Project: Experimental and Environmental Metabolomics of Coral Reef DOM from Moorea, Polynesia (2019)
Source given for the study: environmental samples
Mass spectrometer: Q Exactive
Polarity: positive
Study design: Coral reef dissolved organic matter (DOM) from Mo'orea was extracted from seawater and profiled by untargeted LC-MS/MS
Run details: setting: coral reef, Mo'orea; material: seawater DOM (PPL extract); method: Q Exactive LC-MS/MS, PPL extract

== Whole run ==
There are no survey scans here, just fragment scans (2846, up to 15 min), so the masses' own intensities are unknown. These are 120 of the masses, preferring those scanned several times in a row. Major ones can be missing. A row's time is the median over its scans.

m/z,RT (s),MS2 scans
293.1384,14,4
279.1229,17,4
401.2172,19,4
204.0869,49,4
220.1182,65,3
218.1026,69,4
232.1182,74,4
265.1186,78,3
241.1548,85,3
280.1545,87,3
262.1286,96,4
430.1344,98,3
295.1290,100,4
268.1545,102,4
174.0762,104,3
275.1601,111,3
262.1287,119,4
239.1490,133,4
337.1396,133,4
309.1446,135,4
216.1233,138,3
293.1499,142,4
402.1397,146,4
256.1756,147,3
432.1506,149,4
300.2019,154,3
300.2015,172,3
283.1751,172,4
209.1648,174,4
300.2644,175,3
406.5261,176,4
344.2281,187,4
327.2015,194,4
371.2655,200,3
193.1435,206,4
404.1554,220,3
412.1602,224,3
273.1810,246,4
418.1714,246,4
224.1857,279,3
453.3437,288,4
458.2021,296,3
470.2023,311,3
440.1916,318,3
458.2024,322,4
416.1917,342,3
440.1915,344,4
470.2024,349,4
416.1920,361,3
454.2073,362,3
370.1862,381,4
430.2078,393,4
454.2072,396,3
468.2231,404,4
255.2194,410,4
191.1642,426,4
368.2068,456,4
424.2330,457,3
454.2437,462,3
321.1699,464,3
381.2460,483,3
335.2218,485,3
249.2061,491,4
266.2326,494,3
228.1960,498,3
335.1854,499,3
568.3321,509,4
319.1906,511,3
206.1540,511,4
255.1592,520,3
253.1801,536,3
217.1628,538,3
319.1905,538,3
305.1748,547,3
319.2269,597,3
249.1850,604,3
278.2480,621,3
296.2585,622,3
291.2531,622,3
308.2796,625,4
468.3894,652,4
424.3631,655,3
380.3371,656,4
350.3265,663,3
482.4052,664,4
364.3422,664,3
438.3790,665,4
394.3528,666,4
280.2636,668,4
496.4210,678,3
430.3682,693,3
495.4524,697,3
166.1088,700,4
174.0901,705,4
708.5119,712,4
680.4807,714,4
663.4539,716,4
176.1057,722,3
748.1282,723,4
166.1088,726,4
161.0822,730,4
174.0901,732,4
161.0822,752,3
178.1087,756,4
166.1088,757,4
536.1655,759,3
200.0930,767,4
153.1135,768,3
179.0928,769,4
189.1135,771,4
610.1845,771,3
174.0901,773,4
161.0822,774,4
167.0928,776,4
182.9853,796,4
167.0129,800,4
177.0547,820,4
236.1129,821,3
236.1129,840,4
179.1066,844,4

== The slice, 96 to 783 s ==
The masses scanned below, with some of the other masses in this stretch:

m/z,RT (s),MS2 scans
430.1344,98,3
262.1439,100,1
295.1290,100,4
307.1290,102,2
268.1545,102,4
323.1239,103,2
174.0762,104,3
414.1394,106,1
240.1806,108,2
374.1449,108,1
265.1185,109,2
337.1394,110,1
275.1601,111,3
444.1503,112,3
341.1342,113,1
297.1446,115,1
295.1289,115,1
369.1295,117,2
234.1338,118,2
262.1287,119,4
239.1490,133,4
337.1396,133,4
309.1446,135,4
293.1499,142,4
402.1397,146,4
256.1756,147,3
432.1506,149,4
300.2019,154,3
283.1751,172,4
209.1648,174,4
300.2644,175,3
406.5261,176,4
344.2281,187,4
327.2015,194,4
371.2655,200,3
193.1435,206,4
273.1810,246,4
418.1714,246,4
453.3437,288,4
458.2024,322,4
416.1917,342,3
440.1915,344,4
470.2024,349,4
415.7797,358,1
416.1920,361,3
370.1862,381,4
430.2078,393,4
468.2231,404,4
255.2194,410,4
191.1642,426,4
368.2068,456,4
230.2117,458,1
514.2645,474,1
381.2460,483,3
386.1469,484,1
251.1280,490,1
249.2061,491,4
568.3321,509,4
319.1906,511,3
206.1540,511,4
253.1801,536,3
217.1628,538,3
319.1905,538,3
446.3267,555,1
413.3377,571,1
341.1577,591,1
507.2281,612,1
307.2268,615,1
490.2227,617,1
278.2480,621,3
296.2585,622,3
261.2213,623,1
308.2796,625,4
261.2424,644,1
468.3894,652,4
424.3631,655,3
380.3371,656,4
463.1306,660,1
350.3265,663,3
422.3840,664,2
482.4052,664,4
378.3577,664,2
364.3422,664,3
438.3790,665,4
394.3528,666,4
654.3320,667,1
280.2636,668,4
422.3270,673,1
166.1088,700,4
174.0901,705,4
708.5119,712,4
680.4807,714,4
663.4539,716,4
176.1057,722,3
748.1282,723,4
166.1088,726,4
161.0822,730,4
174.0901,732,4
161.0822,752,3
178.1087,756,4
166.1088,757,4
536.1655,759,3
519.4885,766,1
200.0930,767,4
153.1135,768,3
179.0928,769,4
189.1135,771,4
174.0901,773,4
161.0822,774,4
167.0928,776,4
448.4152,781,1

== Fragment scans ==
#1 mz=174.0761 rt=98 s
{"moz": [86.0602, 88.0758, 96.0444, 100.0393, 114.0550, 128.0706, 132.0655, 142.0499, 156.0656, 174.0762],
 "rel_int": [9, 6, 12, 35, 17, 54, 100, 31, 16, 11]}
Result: Likely formula C7H11NO4 ([M+H]+, ion C7H12NO4+). Estimated probability 1.00. Likely class: Carboxylic acids and derivatives.

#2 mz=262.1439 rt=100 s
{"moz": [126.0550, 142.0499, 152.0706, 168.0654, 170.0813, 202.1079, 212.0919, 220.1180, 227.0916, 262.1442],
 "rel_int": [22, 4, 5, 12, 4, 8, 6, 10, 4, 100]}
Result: Ion formula C15H20NO3+; adduct and structure open. Estimated probability 0.91.

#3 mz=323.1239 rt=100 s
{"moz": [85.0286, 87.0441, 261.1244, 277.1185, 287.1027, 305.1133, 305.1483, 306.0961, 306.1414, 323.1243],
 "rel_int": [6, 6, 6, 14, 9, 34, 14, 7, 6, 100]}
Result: Ion formula C15H19N2O6+; adduct and structure open. Estimated probability 0.99.

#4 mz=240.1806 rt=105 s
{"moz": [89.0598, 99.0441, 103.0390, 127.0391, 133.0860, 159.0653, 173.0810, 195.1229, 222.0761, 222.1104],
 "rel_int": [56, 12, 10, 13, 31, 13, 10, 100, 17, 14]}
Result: Likely formula C10H22O5 ([M+NH4]+, ion C10H26NO5+). Estimated probability 0.91.

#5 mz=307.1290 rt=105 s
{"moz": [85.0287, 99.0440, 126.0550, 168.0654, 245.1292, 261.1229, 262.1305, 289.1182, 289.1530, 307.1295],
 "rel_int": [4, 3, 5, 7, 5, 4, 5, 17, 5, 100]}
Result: Ion formula C15H19N2O5+; adduct and structure open. Estimated probability 0.99.

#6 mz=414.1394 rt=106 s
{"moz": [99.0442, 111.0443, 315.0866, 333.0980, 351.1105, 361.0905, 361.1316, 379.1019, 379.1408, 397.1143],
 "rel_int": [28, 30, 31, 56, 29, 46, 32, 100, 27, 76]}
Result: Ion formula C18H24NO10+; adduct and structure open. Estimated probability 0.99.

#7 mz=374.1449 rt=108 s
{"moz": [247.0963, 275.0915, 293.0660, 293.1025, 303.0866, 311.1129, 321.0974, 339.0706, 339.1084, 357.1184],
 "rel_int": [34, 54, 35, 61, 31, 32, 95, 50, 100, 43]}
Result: Likely formula C16H20O9 ([M+NH4]+, ion C16H24NO9+). Estimated probability 0.99.

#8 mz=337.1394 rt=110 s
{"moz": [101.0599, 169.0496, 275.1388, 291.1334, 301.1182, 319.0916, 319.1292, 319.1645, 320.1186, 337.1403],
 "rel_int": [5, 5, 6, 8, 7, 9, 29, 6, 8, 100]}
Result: Likely formula C16H20N2O6 ([M+H]+, ion C16H21N2O6+). Estimated probability 0.85.

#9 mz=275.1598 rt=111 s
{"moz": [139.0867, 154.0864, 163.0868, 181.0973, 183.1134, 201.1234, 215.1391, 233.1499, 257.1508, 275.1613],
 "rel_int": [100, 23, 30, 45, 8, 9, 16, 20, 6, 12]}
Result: Ion formula C12H23N2O5+; adduct and structure open. Estimated probability 0.95.

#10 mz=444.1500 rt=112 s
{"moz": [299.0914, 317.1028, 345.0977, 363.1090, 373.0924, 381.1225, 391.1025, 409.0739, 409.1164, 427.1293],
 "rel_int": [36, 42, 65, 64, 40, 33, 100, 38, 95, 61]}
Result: Likely formula C19H22O11 ([M+NH4]+, ion C19H26NO11+). Estimated probability 0.98.

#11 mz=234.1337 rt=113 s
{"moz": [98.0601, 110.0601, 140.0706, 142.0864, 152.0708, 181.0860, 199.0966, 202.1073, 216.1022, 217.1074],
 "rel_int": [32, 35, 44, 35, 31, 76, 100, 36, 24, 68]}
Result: Ion formula C10H20NO5+; adduct and structure open. Estimated probability 0.99.

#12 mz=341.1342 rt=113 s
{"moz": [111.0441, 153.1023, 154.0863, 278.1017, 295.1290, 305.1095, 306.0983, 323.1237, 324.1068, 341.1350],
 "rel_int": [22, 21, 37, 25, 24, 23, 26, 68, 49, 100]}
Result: Ion formula C15H21N2O7+; adduct and structure open. Estimated probability 1.00.

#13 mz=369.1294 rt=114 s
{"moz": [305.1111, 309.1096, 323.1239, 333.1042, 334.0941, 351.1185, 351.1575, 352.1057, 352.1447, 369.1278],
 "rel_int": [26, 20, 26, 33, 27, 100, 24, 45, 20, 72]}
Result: Ion formula C16H21N2O8+; adduct and structure open. Estimated probability 0.94.

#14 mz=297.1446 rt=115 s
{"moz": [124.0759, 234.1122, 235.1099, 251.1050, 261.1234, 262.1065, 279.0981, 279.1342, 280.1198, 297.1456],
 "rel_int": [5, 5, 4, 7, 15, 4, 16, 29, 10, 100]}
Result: Ion formula C14H21N2O5+; adduct and structure open. Estimated probability 0.99.

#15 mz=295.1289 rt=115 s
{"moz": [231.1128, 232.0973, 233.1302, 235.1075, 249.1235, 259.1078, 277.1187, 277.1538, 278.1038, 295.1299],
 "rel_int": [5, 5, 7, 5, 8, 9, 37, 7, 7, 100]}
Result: Ion formula C14H19N2O5+; adduct and structure open. Estimated probability 1.00.

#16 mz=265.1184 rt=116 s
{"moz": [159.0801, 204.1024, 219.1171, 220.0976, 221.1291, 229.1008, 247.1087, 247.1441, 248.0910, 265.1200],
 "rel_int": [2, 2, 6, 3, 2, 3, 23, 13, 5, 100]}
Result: Ion formula C13H17N2O4+; adduct and structure open. Estimated probability 0.99.

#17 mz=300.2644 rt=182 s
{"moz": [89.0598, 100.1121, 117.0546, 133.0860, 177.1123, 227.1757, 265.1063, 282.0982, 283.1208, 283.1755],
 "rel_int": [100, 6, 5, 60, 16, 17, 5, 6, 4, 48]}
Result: Low-mass fragments fit 100.1121 C6H14N+, 89.0598 C4H9O2+. Commonly read as 89.0598 (polyethylene glycol unit), though other structures fit. Formula: undetermined. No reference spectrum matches.

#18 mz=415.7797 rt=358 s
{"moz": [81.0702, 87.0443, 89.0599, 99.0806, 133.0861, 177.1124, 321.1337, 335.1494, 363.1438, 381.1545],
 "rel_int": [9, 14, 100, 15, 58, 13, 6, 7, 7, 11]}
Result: Low-mass fragments fit 133.0861 C6H13O3+, 99.0806 C6H11O+, 89.0599 C4H9O2+, 87.0443 C4H7O2+, 81.0702 C6H9+. Commonly read as 133.0861 (polyethylene glycol unit), 89.0599 (polyethylene glycol unit), though other structures fit. Formula: undetermined. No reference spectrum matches.

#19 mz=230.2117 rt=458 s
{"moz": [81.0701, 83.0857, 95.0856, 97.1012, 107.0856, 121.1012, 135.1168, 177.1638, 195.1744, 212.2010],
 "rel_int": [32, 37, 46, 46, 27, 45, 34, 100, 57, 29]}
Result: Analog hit: delta-Tridecalactone | CCCCCCCCC1CCCC(=O)O1 | [M+H]+ | delta +17.0265 | +H3N. Ion formula C13H28NO2+. Likely change: ammonia added, most simply the ammonium adduct of the same compound. The formula is firmer than the structure.

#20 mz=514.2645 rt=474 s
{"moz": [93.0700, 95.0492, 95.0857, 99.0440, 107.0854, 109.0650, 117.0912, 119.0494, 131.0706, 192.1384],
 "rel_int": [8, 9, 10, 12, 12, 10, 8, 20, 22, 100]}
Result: Ion formula C25H40NO10+; adduct and structure open. Estimated probability 0.95.

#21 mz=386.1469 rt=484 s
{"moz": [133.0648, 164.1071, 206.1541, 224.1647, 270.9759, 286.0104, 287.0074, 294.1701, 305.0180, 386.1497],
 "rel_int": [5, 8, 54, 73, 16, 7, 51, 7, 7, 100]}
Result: Low-mass fragments fit 164.1071 C10H14NO+. Formula: undetermined. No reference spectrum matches.

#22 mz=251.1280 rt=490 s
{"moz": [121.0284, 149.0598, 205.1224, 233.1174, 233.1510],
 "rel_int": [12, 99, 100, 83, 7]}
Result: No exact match. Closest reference: 5-(3,4-Dihydroxybenzyl)-4,5-dihydrofuran-2(3H)-one, O=C1CCC(Cc2ccc(O)c(O)c2)O1 ([M+H]+ 209.0808), shifted by +42.0470 (+C3H6). That gives C14H18O4 ([M+H]+). The formula is firmer than the structure.

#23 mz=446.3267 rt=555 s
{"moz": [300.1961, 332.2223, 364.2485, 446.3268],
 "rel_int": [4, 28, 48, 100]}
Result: Ion formula C27H44NO4+; adduct and structure open. Estimated probability 0.97.

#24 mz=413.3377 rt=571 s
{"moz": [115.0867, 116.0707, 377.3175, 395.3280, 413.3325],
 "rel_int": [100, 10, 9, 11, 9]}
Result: Likely formula C23H44N2O4 ([M+H]+, ion C23H45N2O4+). Estimated probability 0.98. Likely class: Carboxylic acids and derivatives.

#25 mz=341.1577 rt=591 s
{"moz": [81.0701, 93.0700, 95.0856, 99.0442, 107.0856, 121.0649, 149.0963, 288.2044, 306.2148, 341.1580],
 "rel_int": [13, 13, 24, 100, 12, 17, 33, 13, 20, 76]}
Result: Likely formula C15H26O7 ([M+Na]+, ion C15H26NaO7+). Estimated probability 0.91. Likely class: Carboxylic acids and derivatives. This ion alone may not settle the call.

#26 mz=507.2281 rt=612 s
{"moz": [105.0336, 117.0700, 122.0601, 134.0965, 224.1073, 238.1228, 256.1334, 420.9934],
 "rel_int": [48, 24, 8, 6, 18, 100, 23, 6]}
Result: Likely formula C32H30N2O4 ([M+H]+, ion C32H31N2O4+). Estimated probability 1.00. Likely class: Carboxylic acids and derivatives.
Possible structures for C32H30N2O4 [M+H]+ (probability): Asperphenamate, O=C(NC(COC(=O)C(Cc1ccccc1)NC(=O)c1ccccc1)Cc1ccccc1)c1ccccc1 0.16; other 0.84

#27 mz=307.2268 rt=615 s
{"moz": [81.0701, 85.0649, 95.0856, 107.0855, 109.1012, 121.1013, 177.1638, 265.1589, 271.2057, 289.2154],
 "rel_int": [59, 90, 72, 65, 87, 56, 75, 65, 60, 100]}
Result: Mass differences fit H2O to 289.2154, 2 H2O to 271.2057. Ion formula C19H31O3+; adduct and structure open. Estimated probability 1.00.

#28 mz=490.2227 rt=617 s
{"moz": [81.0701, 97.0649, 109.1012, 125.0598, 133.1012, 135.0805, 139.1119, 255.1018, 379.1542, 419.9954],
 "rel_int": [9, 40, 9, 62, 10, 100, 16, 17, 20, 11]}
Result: Likely formula C29H28O6 ([M+NH4]+, ion C29H32NO6+). Estimated probability 0.96.

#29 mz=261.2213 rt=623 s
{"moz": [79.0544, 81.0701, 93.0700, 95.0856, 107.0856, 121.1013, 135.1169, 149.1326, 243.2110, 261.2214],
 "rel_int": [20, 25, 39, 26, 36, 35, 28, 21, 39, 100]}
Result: Ion formula C18H29O+; adduct and structure open. Estimated probability 1.00. Likely class: Fatty Acyls.

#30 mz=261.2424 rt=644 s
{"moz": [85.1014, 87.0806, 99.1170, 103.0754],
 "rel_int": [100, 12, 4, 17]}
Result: Likely formula C15H32O3 ([M+H]+, ion C15H33O3+). Estimated probability 0.89.
Possible structures for C15H32O3 [M+H]+ (probability): CCCCCCCCCCOCCOCC(C)O (in silico) 0.12; other 0.88

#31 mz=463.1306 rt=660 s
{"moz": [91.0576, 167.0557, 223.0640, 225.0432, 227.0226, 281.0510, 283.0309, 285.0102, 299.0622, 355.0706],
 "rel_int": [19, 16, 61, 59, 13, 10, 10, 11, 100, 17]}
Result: Reads as siloxane background ion. Estimated probability 0.92.

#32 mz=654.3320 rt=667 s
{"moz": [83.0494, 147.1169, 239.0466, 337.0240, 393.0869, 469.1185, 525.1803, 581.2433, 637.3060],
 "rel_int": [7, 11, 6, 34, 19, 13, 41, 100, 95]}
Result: Mass differences fit NH3 to 637.3060. [M+NH4]+ of C33H50O8P2; best candidate, uncertain: CC(C)(C)c1ccc(OP2(=O)OCC3(CO2)COP(=O)(Oc2ccc(C(C)(C)C)cc2C(C)(C)C)OC3)c(C(C)(C)C)c1. Estimated probability 0.66. Likely class: Organic phosphoric acids and derivatives.
Possible structures for C33H50O8P2 [M+NH4]+ (probability): CC(C)(C)c1ccc(OP2(=O)OCC3(CO2)COP(=O)(Oc2ccc(C(C)(C)C)cc2C(C)(C)C)OC3)c(C(C)(C)C)c1 0.66; other 0.34

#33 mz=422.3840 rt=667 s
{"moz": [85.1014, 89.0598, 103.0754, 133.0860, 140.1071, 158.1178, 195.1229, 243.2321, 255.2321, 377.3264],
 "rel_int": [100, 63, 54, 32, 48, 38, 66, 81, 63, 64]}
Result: Mass differences fit C2H7N to 377.3264. Ion formula probably C23H52NO5+. This scan alone may not settle the call. Estimated probability 0.69.

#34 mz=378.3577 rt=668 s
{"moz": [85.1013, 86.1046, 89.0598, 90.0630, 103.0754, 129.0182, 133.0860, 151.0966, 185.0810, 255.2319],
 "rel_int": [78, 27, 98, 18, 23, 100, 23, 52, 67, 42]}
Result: Ion formula probably C21H48NO4+. Estimated probability 0.89. Likely class: Organooxygen compounds.

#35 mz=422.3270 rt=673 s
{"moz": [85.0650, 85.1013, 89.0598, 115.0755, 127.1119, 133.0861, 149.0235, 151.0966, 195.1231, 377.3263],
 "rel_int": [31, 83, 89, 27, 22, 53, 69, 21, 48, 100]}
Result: Ion formula probably C25H44NO4+. This ion alone may not settle the call. Estimated probability 0.60.

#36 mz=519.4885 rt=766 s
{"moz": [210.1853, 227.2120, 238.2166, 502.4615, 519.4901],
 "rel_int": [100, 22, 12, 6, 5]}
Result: Ion formula C33H63N2O2+; adduct and structure open. Estimated probability 0.97.

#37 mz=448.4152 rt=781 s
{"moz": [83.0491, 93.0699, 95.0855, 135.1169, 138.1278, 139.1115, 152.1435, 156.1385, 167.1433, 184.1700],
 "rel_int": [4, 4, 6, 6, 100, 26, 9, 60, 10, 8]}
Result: Ion formula probably C29H54NO2+. Estimated probability 0.57.

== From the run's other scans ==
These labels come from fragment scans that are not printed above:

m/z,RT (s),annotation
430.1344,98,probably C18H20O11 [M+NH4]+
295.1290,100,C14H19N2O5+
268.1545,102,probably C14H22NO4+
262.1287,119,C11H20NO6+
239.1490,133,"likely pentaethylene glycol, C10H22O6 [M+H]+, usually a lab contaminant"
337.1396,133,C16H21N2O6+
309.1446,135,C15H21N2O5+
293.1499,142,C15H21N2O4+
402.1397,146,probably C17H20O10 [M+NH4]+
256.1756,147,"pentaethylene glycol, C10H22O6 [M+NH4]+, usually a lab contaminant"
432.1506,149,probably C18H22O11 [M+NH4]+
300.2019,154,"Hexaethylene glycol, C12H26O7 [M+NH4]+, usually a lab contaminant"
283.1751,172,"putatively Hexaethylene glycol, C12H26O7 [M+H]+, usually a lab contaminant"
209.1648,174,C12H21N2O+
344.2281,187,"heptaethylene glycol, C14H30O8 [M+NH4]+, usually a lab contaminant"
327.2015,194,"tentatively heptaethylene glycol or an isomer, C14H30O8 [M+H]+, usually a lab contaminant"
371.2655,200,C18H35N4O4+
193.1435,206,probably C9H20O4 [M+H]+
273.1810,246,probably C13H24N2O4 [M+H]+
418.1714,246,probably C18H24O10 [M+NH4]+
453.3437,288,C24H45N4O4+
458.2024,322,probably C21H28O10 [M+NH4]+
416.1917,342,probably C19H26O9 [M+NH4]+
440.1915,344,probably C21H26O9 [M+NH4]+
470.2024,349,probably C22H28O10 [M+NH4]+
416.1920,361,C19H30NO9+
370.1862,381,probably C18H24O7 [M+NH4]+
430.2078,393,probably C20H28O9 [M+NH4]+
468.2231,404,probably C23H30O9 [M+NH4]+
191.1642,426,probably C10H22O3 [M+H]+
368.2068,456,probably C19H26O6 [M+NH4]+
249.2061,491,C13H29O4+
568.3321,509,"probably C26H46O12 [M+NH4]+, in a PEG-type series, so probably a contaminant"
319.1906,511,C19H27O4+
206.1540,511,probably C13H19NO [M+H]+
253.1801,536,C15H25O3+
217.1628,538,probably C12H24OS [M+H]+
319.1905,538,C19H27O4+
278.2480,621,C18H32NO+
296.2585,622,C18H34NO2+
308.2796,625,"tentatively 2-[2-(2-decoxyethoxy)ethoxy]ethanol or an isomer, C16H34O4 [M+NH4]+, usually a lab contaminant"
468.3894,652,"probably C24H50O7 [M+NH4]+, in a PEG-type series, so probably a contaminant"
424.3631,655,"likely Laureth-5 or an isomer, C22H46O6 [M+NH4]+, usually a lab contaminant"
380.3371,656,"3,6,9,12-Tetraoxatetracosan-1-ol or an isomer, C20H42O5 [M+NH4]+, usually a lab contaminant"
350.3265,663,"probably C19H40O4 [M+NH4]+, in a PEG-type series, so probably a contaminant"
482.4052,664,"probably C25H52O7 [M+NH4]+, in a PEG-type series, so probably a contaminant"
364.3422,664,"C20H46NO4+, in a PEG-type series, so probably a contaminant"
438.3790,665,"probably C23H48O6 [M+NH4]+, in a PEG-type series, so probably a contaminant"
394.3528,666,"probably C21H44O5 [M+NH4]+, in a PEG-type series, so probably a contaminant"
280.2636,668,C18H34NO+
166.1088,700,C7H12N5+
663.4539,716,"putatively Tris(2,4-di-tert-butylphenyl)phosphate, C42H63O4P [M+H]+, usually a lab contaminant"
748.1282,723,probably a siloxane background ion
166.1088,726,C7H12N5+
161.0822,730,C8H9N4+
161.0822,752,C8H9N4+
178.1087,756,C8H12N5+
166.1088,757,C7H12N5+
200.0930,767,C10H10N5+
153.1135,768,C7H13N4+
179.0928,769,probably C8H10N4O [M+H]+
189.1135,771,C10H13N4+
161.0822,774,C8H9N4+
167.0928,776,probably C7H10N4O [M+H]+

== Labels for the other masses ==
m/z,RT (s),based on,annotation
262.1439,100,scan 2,C15H20NO3+
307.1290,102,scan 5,C15H19N2O5+
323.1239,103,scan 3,C15H19N2O6+
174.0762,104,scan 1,probably C7H11NO4 [M+H]+
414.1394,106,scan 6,C18H24NO10+
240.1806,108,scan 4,probably C10H22O5 [M+NH4]+
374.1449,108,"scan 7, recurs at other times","probably C16H20O9 [M+NH4]+ (perhaps background, or a peak's tail)"
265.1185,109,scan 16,C13H17N2O4+
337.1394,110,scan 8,probably C16H20N2O6 [M+H]+
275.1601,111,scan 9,C12H23N2O5+
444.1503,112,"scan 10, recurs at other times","probably C19H22O11 [M+NH4]+ (perhaps background, or a peak's tail)"
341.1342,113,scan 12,C15H21N2O7+
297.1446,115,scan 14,C14H21N2O5+
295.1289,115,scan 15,C14H19N2O5+
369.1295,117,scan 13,C16H21N2O8+
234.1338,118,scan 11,C10H20NO5+
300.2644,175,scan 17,unknown
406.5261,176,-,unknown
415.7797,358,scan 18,unknown
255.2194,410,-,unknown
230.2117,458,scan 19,C13H28NO2+
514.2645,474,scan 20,C25H40NO10+
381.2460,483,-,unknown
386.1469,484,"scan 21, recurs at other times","unknown (perhaps background, or a peak's tail)"
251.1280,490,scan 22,probably C14H18O4 [M+H]+
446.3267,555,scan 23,C27H44NO4+
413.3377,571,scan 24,probably C23H44N2O4 [M+H]+
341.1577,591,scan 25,probably C15H26O7 [M+Na]+
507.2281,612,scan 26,probably C32H30N2O4 [M+H]+
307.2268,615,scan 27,C19H31O3+
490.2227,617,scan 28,probably C29H28O6 [M+NH4]+
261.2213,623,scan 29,C18H29O+
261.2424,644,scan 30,"probably C15H32O3 [M+H]+, in a PEG-type series, so probably a contaminant"
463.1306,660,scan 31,probably a siloxane background ion
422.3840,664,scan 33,tentatively C23H52NO5+
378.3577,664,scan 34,tentatively C21H48NO4+
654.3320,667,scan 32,"tentatively CC(C)(C)c1ccc(OP2(=O)OCC3(CO2)COP(=O)(Oc2ccc(C(C)(C)C)cc2C(C)(C)C)OC3)c(C(C)(C)C)c1, C33H50O8P2 [M+NH4]+, usually a lab contaminant"
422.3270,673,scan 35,tentatively C25H44NO4+
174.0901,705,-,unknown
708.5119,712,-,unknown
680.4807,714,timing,"probably [M+NH4]+ of the molecule that gives 663.4539 (putatively Tris(2,4-di-tert-butylphenyl)phosphate), usually a lab contaminant"
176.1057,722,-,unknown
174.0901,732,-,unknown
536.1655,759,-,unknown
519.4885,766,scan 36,C33H63N2O2+
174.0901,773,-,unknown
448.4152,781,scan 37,tentatively C29H54NO2+

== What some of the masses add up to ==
- At 716 s, 2 masses probably come from one molecule, putatively Tris(2,4-di-tert-butylphenyl)phosphate (C42H63O4P), usually a lab contaminant: 663.4539 [M+H]+ and 680.4807 [M+NH4]+.